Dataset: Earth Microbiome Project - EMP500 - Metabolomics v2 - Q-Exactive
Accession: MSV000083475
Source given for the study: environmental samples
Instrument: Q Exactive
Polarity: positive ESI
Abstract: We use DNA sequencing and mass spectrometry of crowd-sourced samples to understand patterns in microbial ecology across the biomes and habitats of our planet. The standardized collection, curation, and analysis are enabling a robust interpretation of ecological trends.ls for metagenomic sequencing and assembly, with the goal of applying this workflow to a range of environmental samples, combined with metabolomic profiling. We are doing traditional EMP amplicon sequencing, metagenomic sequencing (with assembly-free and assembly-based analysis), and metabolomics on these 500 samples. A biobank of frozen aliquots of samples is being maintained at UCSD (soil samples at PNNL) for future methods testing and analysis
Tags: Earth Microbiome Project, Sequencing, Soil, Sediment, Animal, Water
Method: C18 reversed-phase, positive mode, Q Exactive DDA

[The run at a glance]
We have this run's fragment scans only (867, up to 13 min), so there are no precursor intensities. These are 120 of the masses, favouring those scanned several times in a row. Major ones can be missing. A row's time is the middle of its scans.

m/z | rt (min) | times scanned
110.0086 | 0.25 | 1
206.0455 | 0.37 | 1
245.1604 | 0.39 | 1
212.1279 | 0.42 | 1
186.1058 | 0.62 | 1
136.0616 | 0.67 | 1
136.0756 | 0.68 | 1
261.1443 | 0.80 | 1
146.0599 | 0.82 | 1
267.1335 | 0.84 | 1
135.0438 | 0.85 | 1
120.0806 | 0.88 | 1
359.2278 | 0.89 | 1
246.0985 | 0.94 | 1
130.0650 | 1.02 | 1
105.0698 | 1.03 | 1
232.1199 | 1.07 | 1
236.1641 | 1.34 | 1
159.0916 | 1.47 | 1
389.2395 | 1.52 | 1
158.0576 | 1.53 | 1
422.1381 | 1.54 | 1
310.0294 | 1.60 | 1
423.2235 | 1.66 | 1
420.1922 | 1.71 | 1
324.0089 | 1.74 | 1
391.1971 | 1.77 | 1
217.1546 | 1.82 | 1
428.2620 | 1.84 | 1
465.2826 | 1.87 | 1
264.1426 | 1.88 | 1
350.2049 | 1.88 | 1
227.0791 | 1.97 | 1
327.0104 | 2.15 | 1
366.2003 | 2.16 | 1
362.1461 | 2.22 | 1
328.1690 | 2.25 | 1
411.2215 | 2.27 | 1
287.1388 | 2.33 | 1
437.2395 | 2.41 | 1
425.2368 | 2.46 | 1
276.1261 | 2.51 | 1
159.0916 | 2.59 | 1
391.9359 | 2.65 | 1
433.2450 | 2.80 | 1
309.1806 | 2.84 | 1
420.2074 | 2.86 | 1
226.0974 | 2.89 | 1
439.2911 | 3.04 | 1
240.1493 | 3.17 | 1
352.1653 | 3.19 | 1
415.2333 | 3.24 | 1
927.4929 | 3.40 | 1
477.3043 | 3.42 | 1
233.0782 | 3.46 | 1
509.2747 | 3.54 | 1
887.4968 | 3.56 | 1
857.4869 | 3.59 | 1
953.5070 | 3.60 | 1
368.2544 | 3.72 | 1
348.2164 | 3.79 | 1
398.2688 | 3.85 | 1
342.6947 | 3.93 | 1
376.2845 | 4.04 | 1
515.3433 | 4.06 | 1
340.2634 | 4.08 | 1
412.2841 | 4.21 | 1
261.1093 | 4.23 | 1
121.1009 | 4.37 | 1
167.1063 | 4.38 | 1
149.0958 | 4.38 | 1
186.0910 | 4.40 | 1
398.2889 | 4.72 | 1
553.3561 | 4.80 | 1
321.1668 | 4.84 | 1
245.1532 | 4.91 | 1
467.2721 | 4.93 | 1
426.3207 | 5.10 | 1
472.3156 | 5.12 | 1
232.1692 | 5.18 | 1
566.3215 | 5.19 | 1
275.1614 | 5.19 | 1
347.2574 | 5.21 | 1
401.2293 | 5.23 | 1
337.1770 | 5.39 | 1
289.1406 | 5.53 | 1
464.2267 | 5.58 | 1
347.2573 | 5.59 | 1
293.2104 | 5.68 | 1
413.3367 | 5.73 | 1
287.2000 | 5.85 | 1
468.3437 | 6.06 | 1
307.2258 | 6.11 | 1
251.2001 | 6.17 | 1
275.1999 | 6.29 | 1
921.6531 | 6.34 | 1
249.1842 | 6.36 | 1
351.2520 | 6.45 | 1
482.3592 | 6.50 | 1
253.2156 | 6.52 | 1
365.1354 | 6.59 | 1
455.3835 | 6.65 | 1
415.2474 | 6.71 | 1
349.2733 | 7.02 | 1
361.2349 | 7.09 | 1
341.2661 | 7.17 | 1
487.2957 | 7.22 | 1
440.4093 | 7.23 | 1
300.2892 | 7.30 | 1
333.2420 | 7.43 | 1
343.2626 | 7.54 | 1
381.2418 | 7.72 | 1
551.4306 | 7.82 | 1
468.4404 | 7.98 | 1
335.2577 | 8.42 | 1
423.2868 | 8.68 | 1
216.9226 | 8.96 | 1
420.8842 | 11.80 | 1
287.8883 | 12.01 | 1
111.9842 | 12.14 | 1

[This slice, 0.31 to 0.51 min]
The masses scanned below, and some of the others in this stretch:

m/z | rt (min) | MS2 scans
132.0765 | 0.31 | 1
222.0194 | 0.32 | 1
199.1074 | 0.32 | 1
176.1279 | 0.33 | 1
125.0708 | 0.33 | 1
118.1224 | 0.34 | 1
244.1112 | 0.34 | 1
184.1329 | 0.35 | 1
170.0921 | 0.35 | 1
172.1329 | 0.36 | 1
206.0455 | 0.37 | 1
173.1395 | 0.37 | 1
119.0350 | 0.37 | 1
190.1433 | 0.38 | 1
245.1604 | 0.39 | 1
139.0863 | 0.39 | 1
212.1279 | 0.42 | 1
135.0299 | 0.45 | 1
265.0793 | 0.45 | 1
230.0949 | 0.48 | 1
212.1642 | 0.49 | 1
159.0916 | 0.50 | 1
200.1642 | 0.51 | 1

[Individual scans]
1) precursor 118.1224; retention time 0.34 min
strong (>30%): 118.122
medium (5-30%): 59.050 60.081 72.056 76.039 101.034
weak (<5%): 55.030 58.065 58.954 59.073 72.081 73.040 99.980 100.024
The ion is C6H16NO+. Confidence 0.99.

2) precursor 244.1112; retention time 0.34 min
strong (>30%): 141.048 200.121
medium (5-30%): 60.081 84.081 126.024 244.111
Mass differences fit CO2 to 200.121. Fragment formulas: 200.121 C9H18N3S+, 141.048 C6H9N2S+, 84.081 C5H10N+, 60.081 C3H10N+. Likely S-methyl-ergothioneine, CSc1ncc(CC(C(=O)[O-])[N+](C)(C)C)[nH]1 (C10H17N3O2S, [M+H]+). Confidence 0.81. Class: Carboxylic acids and derivatives.
Structure candidates for C10H17N3O2S [M+H]+, most likely first: S-methyl-ergothioneine, CSc1ncc(CC(C(=O)[O-])[N+](C)(C)C)[nH]1 0.81 | something else 0.19

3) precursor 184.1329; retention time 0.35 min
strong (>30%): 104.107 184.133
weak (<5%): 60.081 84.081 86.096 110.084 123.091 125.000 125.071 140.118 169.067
Assigned product ions: 104.107 C5H14NO+, 86.096 C5H12N+, 60.081 C3H10N+. The ion is C10H18NO2+. Confidence 1.00.

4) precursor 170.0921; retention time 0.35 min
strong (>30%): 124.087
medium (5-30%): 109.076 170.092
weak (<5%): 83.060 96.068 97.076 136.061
Mass differences fit CH2O2 to 124.087. Likely 1-Methyl-L-histidine, Cn1cnc(CC(N)C(=O)O)c1 (C7H11N3O2, [M+H]+). Confidence 0.79.
Structure candidates for C7H11N3O2 [M+H]+, most likely first: 1-Methyl-L-histidine, Cn1cnc(CC(N)C(=O)O)c1 0.79 | 3-methylhistidine, Cn1cncc1CC(N)C(=O)O 0.04 | something else 0.17

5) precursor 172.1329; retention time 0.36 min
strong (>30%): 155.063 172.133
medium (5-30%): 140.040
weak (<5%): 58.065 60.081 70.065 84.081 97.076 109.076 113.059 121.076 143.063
The ion is C9H18NO2+. This scan alone may not settle the call.

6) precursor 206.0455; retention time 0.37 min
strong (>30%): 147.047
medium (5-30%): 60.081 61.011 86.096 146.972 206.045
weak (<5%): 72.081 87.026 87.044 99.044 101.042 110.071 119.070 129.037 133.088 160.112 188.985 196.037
Mass differences fit C3H9N to 146.972. The ion is C5H13NNaO4S+. This scan alone may not settle the call.

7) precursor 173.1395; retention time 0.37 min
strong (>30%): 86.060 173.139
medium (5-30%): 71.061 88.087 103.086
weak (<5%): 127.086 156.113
C7H17N4O+; most likely C7H16N4O as [M+H]+. No structure assigned. Confidence 0.95.
Structure candidates for C7H16N4O [M+H]+, most likely first: N-[2-[(N,N'-dimethylcarbamimidoyl)amino]ethyl]acetamide, CN=C(NC)NCCNC(C)=O 0.10 | something else 0.90

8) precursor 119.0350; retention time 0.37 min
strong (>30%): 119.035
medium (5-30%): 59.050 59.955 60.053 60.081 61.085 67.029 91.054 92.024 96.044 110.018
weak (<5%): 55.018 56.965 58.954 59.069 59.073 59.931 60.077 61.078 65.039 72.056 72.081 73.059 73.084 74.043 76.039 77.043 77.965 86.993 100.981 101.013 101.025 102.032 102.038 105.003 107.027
Mass differences fit HCN to 92.024. Ion formula probably C5H3N4+. Another ion of the same compound would help confirm this.

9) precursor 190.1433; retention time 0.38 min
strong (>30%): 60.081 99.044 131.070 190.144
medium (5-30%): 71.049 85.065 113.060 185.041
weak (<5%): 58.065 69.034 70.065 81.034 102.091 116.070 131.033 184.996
Assigned ions: 131.070 C6H11O3+, 113.060 C6H9O2+, 99.044 C5H7O2+, 85.065 C5H9O+, 71.049 C4H7O+, 60.081 C3H10N+. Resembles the [M]+ spectrum of Carnitine (C[N+](C)(C)CC(O)CC(=O)O, m/z 162.1125); the precursor differs by +C2H4. 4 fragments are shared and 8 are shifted. Ion formula C9H20NO3+. The formula is firmer than the structure.

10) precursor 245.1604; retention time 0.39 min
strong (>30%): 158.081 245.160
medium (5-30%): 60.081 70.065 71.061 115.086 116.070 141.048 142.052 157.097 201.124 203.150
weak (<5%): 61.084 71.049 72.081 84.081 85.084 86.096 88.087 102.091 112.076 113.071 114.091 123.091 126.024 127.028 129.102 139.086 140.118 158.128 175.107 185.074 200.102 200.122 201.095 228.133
C10H21N4O3+; most likely C10H20N4O3 as [M+H]+. No structure assigned. Confidence 0.93. Class: Carboxylic acids and derivatives.
Structure candidates for C10H20N4O3 [M+H]+, most likely first: CC(=O)NC(CCCNC(=N)N(C)C)C(=O)O (in silico) 0.10 | CN=C(NC)NCCCC(NC(C)=O)C(=O)O (in silico) 0.04 | something else 0.86

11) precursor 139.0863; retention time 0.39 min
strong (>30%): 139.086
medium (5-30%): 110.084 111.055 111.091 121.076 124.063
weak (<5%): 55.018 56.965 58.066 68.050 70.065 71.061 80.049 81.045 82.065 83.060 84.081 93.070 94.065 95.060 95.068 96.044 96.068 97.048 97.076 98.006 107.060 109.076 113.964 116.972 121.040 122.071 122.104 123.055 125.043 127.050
Assigned product ions: 111.091 C6H11N2+, 111.055 C5H7N2O+. The ion is C7H11N2O+. Confidence 0.99.

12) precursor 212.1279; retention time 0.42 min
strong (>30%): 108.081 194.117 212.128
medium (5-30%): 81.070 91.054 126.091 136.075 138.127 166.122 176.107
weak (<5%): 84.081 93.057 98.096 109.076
The ion is C11H18NO3+. Confidence 1.00.

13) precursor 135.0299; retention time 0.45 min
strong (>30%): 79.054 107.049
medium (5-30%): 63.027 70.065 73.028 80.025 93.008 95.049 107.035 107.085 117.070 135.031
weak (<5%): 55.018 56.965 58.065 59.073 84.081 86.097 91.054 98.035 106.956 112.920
Mass differences fit CO to 107.035. The ion is C5H3N4O+. Another ion of the same compound would help confirm this.

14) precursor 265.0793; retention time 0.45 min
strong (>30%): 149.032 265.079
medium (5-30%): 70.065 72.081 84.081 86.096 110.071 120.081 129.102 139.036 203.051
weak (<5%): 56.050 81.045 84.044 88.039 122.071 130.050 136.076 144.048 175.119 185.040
Likely Thymidine, Cc1cn(C2CC(O)C(CO)O2)c(=O)[nH]c1=O or a close isomer (C10H14N2O5, [M+Na]+). Confidence 0.73.
Structure candidates for C10H14N2O5 [M+Na]+, most likely first: Thymidine, Cc1cn(C2CC(O)C(CO)O2)c(=O)[nH]c1=O 0.47 | Cc1cn(C2OCC(O)C2CO)c(=O)nc1O 0.04 | something else 0.49

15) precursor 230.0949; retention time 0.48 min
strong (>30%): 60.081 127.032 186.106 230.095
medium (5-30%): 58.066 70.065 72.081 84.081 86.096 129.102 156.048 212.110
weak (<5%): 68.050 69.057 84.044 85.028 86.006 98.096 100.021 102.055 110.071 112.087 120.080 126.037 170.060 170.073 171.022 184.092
Losses: CO2 (carbon dioxide) to 186.106. Diagnostic: 60.081 protonated trimethylamine. Formula C9H15N3O2S, ion [M+H]+. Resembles Ergothioneine (C[N+](C)(C)C(Cc1c[nH]c(=S)[nH]1)C(=O)[O-]) but not peak for peak; possibly an isomer.

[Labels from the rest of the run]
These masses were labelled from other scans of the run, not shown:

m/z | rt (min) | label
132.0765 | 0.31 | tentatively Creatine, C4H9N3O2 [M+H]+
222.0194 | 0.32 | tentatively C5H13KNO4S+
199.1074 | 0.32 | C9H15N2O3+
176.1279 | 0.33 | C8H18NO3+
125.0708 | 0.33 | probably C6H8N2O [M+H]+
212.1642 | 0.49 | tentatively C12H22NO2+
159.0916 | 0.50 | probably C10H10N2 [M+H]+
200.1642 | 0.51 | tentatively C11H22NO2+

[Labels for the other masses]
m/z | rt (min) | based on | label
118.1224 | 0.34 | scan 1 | C6H16NO+
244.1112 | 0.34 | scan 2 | likely S-methyl-ergothioneine, C10H17N3O2S [M+H]+
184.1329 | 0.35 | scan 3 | C10H18NO2+
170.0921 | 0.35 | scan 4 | likely 1-Methyl-L-histidine, C7H11N3O2 [M+H]+
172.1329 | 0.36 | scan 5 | probably C9H18NO2+
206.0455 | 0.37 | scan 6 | probably C5H13NNaO4S+
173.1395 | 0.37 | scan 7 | probably C7H16N4O [M+H]+
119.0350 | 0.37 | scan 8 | tentatively C5H3N4+
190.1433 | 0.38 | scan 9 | C9H20NO3+
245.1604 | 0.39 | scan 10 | probably C10H20N4O3 [M+H]+
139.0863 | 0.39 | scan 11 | C7H11N2O+
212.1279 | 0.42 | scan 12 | C11H18NO3+
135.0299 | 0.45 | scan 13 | probably C5H3N4O+
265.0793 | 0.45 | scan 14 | likely Thymidine or an isomer, C10H14N2O5 [M+Na]+
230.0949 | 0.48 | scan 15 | tentatively Ergothioneine or an isomer, C9H15N3O2S [M+H]+